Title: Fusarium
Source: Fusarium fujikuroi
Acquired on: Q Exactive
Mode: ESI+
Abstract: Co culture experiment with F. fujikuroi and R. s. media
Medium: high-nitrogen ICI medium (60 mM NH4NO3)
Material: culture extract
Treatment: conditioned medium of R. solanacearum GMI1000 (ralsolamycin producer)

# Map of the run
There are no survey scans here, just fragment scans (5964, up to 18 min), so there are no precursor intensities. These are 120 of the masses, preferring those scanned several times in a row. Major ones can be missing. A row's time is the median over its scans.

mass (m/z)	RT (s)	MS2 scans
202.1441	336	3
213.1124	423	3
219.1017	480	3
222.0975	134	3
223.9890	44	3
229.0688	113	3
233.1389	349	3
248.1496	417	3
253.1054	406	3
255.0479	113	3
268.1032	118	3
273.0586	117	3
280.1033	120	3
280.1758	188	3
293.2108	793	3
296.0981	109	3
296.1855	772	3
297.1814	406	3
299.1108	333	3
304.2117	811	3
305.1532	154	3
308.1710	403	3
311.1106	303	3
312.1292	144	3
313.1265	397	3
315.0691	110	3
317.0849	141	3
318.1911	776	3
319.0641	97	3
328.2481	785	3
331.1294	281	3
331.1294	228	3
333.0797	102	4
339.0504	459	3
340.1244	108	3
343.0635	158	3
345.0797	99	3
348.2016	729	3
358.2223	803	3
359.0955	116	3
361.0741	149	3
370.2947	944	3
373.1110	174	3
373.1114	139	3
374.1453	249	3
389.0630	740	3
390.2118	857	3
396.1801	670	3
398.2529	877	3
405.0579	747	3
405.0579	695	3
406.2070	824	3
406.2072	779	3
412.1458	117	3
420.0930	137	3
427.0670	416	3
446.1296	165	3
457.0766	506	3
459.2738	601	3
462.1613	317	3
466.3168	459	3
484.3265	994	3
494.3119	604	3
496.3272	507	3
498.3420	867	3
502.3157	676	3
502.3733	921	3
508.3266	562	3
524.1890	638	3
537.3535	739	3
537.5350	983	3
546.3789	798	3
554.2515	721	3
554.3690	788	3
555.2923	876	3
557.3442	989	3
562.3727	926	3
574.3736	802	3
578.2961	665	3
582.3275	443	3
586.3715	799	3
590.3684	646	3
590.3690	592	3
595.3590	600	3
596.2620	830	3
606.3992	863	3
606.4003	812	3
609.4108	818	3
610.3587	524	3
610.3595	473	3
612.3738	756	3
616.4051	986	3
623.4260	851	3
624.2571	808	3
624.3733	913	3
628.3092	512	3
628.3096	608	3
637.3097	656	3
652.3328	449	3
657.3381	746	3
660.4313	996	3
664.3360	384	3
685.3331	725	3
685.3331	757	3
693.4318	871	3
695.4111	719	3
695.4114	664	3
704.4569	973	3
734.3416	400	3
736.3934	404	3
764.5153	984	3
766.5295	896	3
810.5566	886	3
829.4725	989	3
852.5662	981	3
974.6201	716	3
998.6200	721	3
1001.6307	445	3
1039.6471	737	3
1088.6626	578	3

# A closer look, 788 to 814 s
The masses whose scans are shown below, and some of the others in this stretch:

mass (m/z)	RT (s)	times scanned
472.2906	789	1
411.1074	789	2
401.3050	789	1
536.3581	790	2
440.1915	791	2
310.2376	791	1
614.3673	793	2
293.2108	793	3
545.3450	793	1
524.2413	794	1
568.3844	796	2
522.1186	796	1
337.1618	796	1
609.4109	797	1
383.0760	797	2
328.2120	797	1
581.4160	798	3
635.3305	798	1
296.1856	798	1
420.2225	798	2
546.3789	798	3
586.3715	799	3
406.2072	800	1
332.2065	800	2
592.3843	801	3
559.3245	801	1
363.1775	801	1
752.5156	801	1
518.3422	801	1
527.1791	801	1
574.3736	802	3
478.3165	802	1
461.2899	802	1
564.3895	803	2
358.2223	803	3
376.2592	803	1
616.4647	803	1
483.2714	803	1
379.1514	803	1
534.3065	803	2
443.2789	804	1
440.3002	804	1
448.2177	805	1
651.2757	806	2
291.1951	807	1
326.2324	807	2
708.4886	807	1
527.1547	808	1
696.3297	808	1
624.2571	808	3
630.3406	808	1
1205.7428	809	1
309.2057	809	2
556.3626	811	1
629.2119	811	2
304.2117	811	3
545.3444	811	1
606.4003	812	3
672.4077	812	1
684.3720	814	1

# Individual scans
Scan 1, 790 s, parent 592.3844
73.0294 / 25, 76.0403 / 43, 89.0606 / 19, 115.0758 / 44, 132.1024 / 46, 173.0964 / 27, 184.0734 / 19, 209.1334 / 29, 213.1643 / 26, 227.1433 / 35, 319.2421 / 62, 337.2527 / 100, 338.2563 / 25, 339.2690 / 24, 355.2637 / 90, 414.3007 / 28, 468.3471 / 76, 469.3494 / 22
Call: C33H54NO8+; most likely C33H53NO8 as [M+H]+. No structure assigned. Confidence 0.92. Class: Steroids and steroid derivatives.
Assigned peaks:
73.0294 = C3H5O2+
76.0403 = C2H6NO2+
115.0758 = C6H11O2+
132.1024 = C6H14NO2+
173.0964 = C12H13O+
209.1334 = C16H17+
213.1643 = C16H21+
227.1433 = C16H19O+
319.2421 = C24H31+
337.2527 = C24H33O+
339.2690 = C24H35O+
355.2637 = C24H35O2+
414.3007 = C26H40NO3+
468.3471 = C30H46NO3+
Candidates for C33H53NO8 [M+H]+, with the chance of each:
7% CC(CCC(=O)NCC(=O)O)C1CCC2C3C(O)CC4CC(OC(=O)CCCCCC(=O)O)CCC4(C)C3CCC12C (in silico)
5% CC(CCC(=O)NCC(=O)O)C1CCC2C3CCC4CC(OC(=O)CCCCCC(=O)O)CCC4(C)C3CC(O)C12C (in silico)
88% something else

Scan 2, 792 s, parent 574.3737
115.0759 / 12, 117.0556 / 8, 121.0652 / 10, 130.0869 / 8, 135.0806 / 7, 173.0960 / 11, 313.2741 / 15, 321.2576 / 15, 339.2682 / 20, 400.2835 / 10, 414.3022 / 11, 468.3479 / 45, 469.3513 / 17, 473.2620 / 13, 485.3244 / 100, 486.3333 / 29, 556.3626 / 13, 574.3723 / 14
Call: Tentative composition C33H52NO7+. A better scan would help confirm this.

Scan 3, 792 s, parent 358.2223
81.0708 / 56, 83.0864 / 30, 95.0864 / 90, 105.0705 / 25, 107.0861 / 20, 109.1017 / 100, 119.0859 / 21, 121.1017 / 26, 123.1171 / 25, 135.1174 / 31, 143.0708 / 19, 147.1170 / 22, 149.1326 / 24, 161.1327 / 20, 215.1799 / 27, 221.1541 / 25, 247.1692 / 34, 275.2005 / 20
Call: C18H32NO6+; most likely C18H28O6 as [M+NH4]+. No structure assigned. Confidence 0.76.
Assigned peaks:
81.0708 = C6H9+
83.0864 = C6H11+
95.0864 = C7H11+
105.0705 = C8H9+
107.0861 = C8H11+
109.1017 = C8H13+
119.0859 = C9H11+
121.1017 = C9H13+
123.1171 = C9H15+
135.1174 = C10H15+
147.1170 = C11H15+
149.1326 = C11H17+
161.1327 = C12H17+
215.1799 = C16H23+
221.1541 = C14H21O2+
247.1692 = C16H23O2+

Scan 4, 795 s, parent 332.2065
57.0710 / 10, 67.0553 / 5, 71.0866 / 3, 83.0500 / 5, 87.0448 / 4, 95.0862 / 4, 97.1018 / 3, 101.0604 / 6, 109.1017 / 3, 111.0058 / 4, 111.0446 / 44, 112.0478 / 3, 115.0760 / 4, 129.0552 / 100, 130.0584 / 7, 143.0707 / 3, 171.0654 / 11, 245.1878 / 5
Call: C16H30NO6+; most likely C16H26O6 as [M+NH4]+. No structure assigned. Confidence 0.83.
Assigned peaks:
57.0710 = C4H9+
67.0553 = C5H7+
83.0500 = C5H7O+
101.0604 = C5H9O2+
111.0446 = C6H7O2+
129.0552 = C6H9O3+
171.0654 = C8H11O4+

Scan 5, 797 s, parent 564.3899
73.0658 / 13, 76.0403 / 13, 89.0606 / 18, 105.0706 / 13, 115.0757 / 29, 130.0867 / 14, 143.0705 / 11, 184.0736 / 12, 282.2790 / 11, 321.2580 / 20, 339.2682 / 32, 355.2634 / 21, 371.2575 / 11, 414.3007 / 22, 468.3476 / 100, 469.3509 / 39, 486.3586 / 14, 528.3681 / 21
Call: C32H54NO7+; most likely C32H53NO7 as [M+H]+. No structure assigned. Confidence 0.94. Class: Steroids and steroid derivatives.
Assigned peaks:
73.0658 = C4H9O+
76.0403 = C2H6NO2+
105.0706 = C8H9+
115.0757 = C6H11O2+
130.0867 = C6H12NO2+
282.2790 = C18H36NO+
339.2682 = C24H35O+
355.2634 = C24H35O2+
414.3007 = C26H40NO3+
468.3476 = C30H46NO3+
486.3586 = C30H48NO4+ (loss of C2H6O3)
528.3681 = C32H50NO5+ (loss of 2 H2O)

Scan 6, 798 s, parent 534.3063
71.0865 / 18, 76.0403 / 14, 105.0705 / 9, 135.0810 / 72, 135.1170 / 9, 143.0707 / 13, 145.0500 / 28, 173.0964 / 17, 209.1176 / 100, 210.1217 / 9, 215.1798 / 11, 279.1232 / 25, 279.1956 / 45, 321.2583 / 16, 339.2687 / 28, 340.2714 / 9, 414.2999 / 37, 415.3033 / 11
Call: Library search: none. Tentative formulas, best first: C29H44NO8+, score 0.65. Under C29H44NO8+: assigned product ions: 339.2687 C24H35O+, 321.2583 C24H33+, 279.1956 C17H27O3+, 279.1232 C15H19O5+, 215.1798 C16H23+, 209.1176 C12H17O3+, 173.0964 C12H13O+, 145.0500 C6H9O4+, 135.1170 C10H15+, 135.0810 C9H11O+, 105.0705 C8H9+, 71.0865 C5H11+.

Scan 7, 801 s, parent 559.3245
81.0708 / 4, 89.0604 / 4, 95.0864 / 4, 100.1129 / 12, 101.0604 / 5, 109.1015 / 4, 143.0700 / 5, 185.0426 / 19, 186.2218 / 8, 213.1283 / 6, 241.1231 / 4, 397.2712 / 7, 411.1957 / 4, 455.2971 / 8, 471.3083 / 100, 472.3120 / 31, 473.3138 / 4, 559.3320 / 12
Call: Tentative composition C30H48NaO8+. This ion alone may not settle the call. Confidence 0.71.
Assigned peaks:
101.0604 = C5H9O2+
185.0426 = C6H10NaO5+
213.1283 = C15H17O+
397.2712 = C24H38NaO3+
471.3083 = C27H44NaO5+ (loss of C3H4O3)
559.3320 = C30H48NaO8+ (precursor)

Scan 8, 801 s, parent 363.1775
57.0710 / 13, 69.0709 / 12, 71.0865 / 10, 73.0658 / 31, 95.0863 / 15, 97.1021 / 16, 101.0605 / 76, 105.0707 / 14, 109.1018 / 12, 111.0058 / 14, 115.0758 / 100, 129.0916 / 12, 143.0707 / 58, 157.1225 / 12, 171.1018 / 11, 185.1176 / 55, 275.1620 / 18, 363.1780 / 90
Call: Elutes with scan 3, and together they fit one molecule, C18H28O6, as [M+NH4]+ there and [M+Na]+ here. The ion is then C18H28NaO6+.
Assigned peaks:
57.0710 = C4H9+
69.0709 = C5H9+
71.0865 = C5H11+
73.0658 = C4H9O+
95.0863 = C7H11+
97.1021 = C7H13+
101.0605 = C5H9O2+
105.0707 = C8H9+
109.1018 = C8H13+
111.0058 = C3H4NaO3+
115.0758 = C6H11O2+
129.0916 = C7H13O2+
157.1225 = C9H17O2+
171.1018 = C9H15O3+
185.1176 = C10H17O3+
275.1620 = C15H24NaO3+ (loss of C3H4O3)
363.1780 = C18H28NaO6+ (precursor)

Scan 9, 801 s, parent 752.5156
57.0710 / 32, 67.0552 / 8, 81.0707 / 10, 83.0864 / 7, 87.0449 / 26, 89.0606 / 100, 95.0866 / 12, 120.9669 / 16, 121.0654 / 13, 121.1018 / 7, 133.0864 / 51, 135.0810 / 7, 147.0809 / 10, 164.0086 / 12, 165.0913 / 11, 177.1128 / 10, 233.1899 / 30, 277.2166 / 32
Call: C38H74NO13+; most likely C38H70O13 as [M+NH4]+. No structure assigned. Confidence 0.89.
Assigned peaks:
57.0710 = C4H9+
67.0552 = C5H7+
81.0707 = C6H9+
83.0864 = C6H11+
87.0449 = C4H7O2+
89.0606 = C4H9O2+
95.0866 = C7H11+
121.0654 = C8H9O+
121.1018 = C9H13+
133.0864 = C6H13O3+
135.0810 = C9H11O+
147.0809 = C10H11O+
165.0913 = C10H13O2+
177.1128 = C8H17O4+
233.1899 = C16H25O+
277.2166 = C18H29O2+
Candidates for C38H70O13 [M+NH4]+, with the chance of each:
48% CC(C)(C)CC(C)(C)c1ccc(OCCOCCOCCOCCOCCOCCOCCOCCOCCOCCOCCOCCO)cc1
9% CCCCCCCCc1ccc(OCCOCCOCCOCCOCCOCCOCCOCCOCCOCCOCCOCCO)cc1
43% something else

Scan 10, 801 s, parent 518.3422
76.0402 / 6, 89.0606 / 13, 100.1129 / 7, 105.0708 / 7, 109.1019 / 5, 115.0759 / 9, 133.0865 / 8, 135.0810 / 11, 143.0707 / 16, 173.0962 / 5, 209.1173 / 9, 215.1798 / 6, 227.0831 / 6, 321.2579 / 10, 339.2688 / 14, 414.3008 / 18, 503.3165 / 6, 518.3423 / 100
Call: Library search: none. Formula: undetermined. Low-mass fragments fit 135.0810 C9H11O+, 133.0865 C6H13O3+, 115.0759 C6H11O2+, 109.1019 C8H13+, 105.0708 C8H9+, 100.1129 C6H14N+, 89.0606 C4H9O2+, 76.0402 C2H6NO2+.

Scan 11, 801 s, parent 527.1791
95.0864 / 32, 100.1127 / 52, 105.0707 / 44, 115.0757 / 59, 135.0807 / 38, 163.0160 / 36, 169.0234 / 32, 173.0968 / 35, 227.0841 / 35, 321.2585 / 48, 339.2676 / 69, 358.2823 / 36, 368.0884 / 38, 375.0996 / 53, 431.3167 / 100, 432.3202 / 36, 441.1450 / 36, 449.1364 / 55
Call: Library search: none. Formula: undetermined. Low-mass fragments fit 135.0807 C9H11O+, 115.0757 C6H11O2+, 105.0707 C8H9+, 100.1127 C6H14N+, 95.0864 C7H11+.

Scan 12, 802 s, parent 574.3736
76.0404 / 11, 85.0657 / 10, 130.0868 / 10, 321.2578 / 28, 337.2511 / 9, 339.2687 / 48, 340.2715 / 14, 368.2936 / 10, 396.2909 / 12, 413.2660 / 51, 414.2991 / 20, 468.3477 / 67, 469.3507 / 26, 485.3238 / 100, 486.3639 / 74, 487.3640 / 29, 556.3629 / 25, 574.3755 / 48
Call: Tentative composition C33H52NO7+.

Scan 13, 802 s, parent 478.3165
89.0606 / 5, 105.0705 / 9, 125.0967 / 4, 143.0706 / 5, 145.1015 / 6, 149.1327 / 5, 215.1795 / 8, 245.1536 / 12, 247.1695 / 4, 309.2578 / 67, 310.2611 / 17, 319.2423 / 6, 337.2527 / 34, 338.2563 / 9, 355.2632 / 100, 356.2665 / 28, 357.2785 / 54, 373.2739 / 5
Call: Tentative composition C27H44NO6+. Confidence 0.70.
Assigned peaks:
105.0705 = C8H9+
125.0967 = C8H13O+
145.1015 = C11H13+
149.1327 = C11H17+
215.1795 = C16H23+
245.1536 = C16H21O2+
247.1695 = C16H23O2+
309.2578 = C23H33+
319.2423 = C24H31+
337.2527 = C24H33O+
355.2632 = C24H35O2+
357.2785 = C24H37O2+
373.2739 = C24H37O3+

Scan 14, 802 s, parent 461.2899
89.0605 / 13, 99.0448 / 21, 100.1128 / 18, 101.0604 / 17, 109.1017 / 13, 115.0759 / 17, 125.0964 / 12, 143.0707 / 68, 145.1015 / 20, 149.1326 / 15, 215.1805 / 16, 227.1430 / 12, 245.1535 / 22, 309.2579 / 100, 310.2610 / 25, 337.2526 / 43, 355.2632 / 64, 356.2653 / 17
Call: C27H41O6+; most likely C27H40O6 as [M+H]+. No structure assigned. Confidence 0.77.
Assigned peaks:
99.0448 = C5H7O2+
101.0604 = C5H9O2+
109.1017 = C8H13+
115.0759 = C6H11O2+
125.0964 = C8H13O+
145.1015 = C11H13+
149.1326 = C11H17+
215.1805 = C16H23+
227.1430 = C16H19O+
245.1535 = C16H21O2+
309.2579 = C23H33+
337.2526 = C24H33O+
355.2632 = C24H35O2+

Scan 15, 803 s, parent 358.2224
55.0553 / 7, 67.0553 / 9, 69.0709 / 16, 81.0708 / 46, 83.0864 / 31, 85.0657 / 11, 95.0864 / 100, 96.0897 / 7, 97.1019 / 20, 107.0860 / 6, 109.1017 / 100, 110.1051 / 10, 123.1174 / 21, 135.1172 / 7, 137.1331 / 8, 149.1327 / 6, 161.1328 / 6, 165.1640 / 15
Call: C18H32NO6+; most likely C18H28O6 as [M+NH4]+. No structure assigned. Confidence 0.74.
Assigned peaks:
55.0553 = C4H7+
67.0553 = C5H7+
69.0709 = C5H9+
81.0708 = C6H9+
83.0864 = C6H11+
85.0657 = C5H9O+
95.0864 = C7H11+
97.1019 = C7H13+
107.0860 = C8H11+
109.1017 = C8H13+
123.1174 = C9H15+
135.1172 = C10H15+
137.1331 = C10H17+
149.1327 = C11H17+
161.1328 = C12H17+
165.1640 = C12H21+

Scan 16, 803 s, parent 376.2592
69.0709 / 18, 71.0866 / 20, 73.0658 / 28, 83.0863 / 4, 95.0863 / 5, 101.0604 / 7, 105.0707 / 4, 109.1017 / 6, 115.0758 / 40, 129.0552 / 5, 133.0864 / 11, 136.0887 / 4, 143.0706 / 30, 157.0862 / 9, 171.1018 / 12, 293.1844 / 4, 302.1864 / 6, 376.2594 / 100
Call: C21H34N3O3+; most likely C21H33N3O3 as [M+H]+. No structure assigned. Confidence 0.86.
Assigned peaks:
69.0709 = C5H9+
71.0866 = C5H11+
73.0658 = C4H9O+
83.0863 = C6H11+
95.0863 = C7H11+
101.0604 = C5H9O2+
105.0707 = C8H9+
109.1017 = C8H13+
115.0758 = C6H11O2+
129.0552 = C6H9O3+
157.0862 = C8H13O3+
171.1018 = C9H15O3+
302.1864 = C17H24N3O2+ (loss of C4H10O)
376.2594 = C21H34N3O3+ (precursor)
Candidates for C21H33N3O3 [M+H]+, with the chance of each:
22% CC(C)(C)C(=O)Nc1cc(NC(=O)C(C)(C)C)cc(NC(=O)C(C)(C)C)c1
78% something else

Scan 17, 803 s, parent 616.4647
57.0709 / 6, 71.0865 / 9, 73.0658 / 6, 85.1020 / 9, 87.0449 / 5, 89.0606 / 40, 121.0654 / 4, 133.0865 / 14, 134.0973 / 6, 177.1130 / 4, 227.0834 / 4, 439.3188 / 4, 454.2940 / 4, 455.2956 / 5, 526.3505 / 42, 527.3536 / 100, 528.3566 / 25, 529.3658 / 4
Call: Composition C30H66NO11+; not identified further. A better scan would help confirm this. Much of the strong signal is not assigned to this ion.

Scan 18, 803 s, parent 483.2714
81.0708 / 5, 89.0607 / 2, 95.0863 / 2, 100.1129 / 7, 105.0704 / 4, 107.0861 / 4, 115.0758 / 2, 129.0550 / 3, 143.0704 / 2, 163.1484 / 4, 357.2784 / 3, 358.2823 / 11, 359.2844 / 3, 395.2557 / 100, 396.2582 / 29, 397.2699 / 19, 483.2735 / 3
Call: Elutes with scan 14, and the two masses fit one molecule, C27H40O6, as [M+H]+ there and [M+Na]+ here. The ion is then C27H40NaO6+.
Assigned peaks:
81.0708 = C6H9+
105.0704 = C8H9+
107.0861 = C8H11+
163.1484 = C12H19+
395.2557 = C24H36NaO3+ (loss of C3H4O3)
483.2735 = C27H40NaO6+ (precursor)

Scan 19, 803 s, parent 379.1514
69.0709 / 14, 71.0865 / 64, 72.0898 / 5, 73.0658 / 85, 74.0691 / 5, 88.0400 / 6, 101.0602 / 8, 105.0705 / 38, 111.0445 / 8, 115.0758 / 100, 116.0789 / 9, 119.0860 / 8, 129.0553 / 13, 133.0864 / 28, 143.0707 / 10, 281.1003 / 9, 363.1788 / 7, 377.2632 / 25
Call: Elutes with scan 3, and the two masses fit one molecule, C18H28O6, as [M+NH4]+ there and [M+K]+ here. The ion is then C18H28KO6+.
Assigned peaks:
69.0709 = C5H9+
71.0865 = C5H11+
73.0658 = C4H9O+
101.0602 = C5H9O2+
105.0705 = C8H9+
111.0445 = C6H7O2+
115.0758 = C6H11O2+
119.0860 = C9H11+
129.0553 = C6H9O3+
133.0864 = C6H13O3+

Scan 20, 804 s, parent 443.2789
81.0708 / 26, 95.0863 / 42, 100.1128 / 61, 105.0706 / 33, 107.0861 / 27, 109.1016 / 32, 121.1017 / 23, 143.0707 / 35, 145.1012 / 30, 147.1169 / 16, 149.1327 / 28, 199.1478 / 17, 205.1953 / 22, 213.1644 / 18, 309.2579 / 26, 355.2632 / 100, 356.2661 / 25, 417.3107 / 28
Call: Tentative composition C27H39O5+. Confidence 0.54.
Assigned peaks:
81.0708 = C6H9+
95.0863 = C7H11+
105.0706 = C8H9+
107.0861 = C8H11+
109.1016 = C8H13+
121.1017 = C9H13+
145.1012 = C11H13+
147.1169 = C11H15+
149.1327 = C11H17+
205.1953 = C15H25+
213.1644 = C16H21+
309.2579 = C23H33+
355.2632 = C24H35O2+ (loss of C3H4O3)
Candidates for C27H42O7 [M+H-2H2O]+, with the chance of each:
22% CC(=O)C(=O)OC1CCC2(C)C(C1)CC(O)C1C2CC(O)C2(C)C(C(C)CCC(=O)O)CCC12
4% COC(=O)CCC(C)C1CCC2C3C(OC=O)CC4CC(O)CCC4(C)C3CC(OC=O)C12C
74% something else

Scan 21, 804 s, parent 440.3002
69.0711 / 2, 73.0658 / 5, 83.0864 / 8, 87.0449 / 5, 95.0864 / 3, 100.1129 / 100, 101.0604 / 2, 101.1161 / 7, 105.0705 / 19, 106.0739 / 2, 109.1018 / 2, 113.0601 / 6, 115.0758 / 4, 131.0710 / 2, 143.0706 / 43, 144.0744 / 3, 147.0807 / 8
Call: Tentative composition C24H42NO6+. Confidence 0.58.
Assigned peaks:
73.0658 = C4H9O+
83.0864 = C6H11+
87.0449 = C4H7O2+
100.1129 = C6H14N+
105.0705 = C8H9+
113.0601 = C6H9O2+
147.0807 = C10H11O+

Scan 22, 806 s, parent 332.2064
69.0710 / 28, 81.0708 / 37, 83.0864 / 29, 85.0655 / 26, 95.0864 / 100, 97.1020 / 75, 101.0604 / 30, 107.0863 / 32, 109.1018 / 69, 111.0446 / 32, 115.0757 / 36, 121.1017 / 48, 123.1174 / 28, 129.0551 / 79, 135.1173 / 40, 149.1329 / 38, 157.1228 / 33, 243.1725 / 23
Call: C16H30NO6+; most likely C16H26O6 as [M+NH4]+. No structure assigned. Confidence 0.80.
Assigned peaks:
69.0710 = C5H9+
81.0708 = C6H9+
83.0864 = C6H11+
85.0655 = C5H9O+
95.0864 = C7H11+
97.1020 = C7H13+
101.0604 = C5H9O2+
107.0863 = C8H11+
109.1018 = C8H13+
111.0446 = C6H7O2+
115.0757 = C6H11O2+
121.1017 = C9H13+
123.1174 = C9H15+
129.0551 = C6H9O3+
135.1173 = C10H15+
149.1329 = C11H17+
157.1228 = C9H17O2+

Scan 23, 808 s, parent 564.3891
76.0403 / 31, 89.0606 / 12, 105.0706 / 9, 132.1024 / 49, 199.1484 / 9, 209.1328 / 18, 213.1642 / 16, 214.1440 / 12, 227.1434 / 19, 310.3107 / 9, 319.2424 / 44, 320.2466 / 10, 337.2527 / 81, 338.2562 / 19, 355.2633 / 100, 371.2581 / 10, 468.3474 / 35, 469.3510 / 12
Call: C32H54NO7+; most likely C32H53NO7 as [M+H]+. No structure assigned. Confidence 0.94. Class: Steroids and steroid derivatives.
Assigned peaks:
76.0403 = C2H6NO2+
105.0706 = C8H9+
132.1024 = C6H14NO2+
199.1484 = C15H19+
209.1328 = C16H17+
213.1642 = C16H21+
214.1440 = C11H20NO3+
227.1434 = C16H19O+
310.3107 = C20H40NO+
355.2633 = C24H35O2+
371.2581 = C24H35O3+
468.3474 = C30H46NO3+

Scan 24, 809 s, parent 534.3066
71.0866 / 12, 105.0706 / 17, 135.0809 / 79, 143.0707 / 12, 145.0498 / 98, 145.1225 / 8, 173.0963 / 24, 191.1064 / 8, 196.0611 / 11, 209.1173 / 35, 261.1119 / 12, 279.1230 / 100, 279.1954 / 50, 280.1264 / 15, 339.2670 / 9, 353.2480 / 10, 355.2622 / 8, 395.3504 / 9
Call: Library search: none. Formula: undetermined. Low-mass fragments fit 135.0809 C9H11O+, 105.0706 C8H9+.

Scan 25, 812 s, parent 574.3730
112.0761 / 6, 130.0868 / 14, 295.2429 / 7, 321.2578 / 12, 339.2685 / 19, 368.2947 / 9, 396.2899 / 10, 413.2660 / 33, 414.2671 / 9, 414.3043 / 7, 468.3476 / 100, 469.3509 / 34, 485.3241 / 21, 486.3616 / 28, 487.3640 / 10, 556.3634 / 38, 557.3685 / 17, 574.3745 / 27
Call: Tentative composition C33H52NO7+. Confidence 0.79.
Assigned peaks:
112.0761 = C6H10NO+
130.0868 = C6H12NO2+
295.2429 = C22H31+
321.2578 = C24H33+
339.2685 = C24H35O+
368.2947 = C25H38NO+
396.2899 = C26H38NO2+
468.3476 = C30H46NO3+
486.3616 = C30H48NO4+ (loss of C3H4O3)
556.3634 = C33H50NO6+ (loss of H2O)
574.3745 = C33H52NO7+ (precursor)

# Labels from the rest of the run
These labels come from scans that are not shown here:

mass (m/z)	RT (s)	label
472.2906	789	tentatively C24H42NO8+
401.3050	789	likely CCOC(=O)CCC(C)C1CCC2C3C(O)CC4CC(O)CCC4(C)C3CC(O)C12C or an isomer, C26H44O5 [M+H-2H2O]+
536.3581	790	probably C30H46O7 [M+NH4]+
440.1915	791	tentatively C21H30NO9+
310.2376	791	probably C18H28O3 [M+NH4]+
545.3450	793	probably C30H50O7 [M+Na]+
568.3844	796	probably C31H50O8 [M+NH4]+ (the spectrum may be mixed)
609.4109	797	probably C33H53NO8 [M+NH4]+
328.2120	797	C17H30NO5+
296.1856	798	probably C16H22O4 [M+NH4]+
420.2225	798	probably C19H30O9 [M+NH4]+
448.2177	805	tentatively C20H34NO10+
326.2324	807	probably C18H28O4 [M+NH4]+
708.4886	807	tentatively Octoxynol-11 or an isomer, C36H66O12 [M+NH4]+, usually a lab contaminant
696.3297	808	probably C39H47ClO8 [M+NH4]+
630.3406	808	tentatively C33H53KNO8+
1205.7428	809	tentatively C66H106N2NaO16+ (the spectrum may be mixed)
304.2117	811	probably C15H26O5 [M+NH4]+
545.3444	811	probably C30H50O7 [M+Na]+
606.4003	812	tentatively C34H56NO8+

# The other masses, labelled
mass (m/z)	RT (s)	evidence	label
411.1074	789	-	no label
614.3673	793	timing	probably [M+Na]+ of the molecule that gives 609.4109 (C33H53NO8)
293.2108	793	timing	probably [M+H]+ of the molecule that gives 310.2376 (C18H28O3)
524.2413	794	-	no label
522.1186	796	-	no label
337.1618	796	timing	probably [M+Na]+ of the molecule that gives 332.2065 (C16H26O6)
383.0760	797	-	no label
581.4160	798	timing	probably [M+NH4]+ of the molecule that gives 564.3895 (C32H53NO7)
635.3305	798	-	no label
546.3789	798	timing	probably [M+H-H2O]+ of the molecule that gives 564.3895 (C32H53NO7)
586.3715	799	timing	probably [M+Na]+ of the molecule that gives 564.3895 (C32H53NO7)
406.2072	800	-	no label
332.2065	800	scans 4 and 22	probably C16H26O6 [M+NH4]+
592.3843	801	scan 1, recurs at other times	probably C33H53NO8 [M+H]+ (perhaps background, or a peak's tail)
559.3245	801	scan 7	tentatively C30H48NaO8+
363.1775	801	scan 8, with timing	probably [M+Na]+ of the molecule that gives 358.2223 (C18H28O6)
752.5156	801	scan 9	probably C38H70O13 [M+NH4]+
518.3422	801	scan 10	no label
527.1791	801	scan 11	no label
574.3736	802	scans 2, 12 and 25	tentatively C33H52NO7+
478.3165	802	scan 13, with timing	probably [M+NH4]+ of the molecule that gives 461.2899 (C27H40O6)
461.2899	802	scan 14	probably C27H40O6 [M+H]+
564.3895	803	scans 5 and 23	probably C32H53NO7 [M+H]+
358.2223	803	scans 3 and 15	probably C18H28O6 [M+NH4]+
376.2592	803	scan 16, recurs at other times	probably C21H33N3O3 [M+H]+ (perhaps background, or a peak's tail)
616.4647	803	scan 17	probably C30H66NO11+ (the spectrum may be mixed)
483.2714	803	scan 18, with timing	probably [M+Na]+ of the molecule that gives 461.2899 (C27H40O6)
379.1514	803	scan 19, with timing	probably [M+K]+ of the molecule that gives 358.2223 (C18H28O6)
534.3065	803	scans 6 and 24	no label
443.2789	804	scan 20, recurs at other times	tentatively C27H39O5+ (perhaps background, or a peak's tail)
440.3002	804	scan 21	tentatively C24H42NO6+
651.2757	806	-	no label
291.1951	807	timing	probably [M+H-H2O]+ of the molecule that gives 326.2324 (C18H28O4)
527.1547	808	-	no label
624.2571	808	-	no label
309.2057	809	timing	probably [M+H]+ of the molecule that gives 326.2324 (C18H28O4)
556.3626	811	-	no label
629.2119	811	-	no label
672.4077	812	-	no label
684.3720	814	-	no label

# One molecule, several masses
- At 791 s, 2 masses probably come from one molecule, C18H28O3: 310.2376 [M+NH4]+ and 293.2108 [M+H]+.
- At 797 s, 2 masses probably come from one molecule, C33H53NO8: 609.4109 [M+NH4]+ and 614.3673 [M+Na]+.
- At 800 s, 2 masses probably come from one molecule, C16H26O6: 332.2065 [M+NH4]+ and 337.1618 [M+Na]+.
- At 802 s, 3 masses probably come from one molecule, C27H40O6: 461.2899 [M+H]+, 483.2714 [M+Na]+ and 478.3165 [M+NH4]+.
- At 803 s, 4 masses probably come from one molecule, C32H53NO7: 564.3895 [M+H]+, 586.3715 [M+Na]+, 581.4160 [M+NH4]+ and 546.3789 [M+H-H2O]+.
- At 803 s, 3 masses probably come from one molecule, C18H28O6: 358.2223 [M+NH4]+, 363.1775 [M+Na]+ and 379.1514 [M+K]+.
- At 807 s, 3 masses probably come from one molecule, C18H28O4: 326.2324 [M+NH4]+, 309.2057 [M+H]+ and 291.1951 [M+H-H2O]+.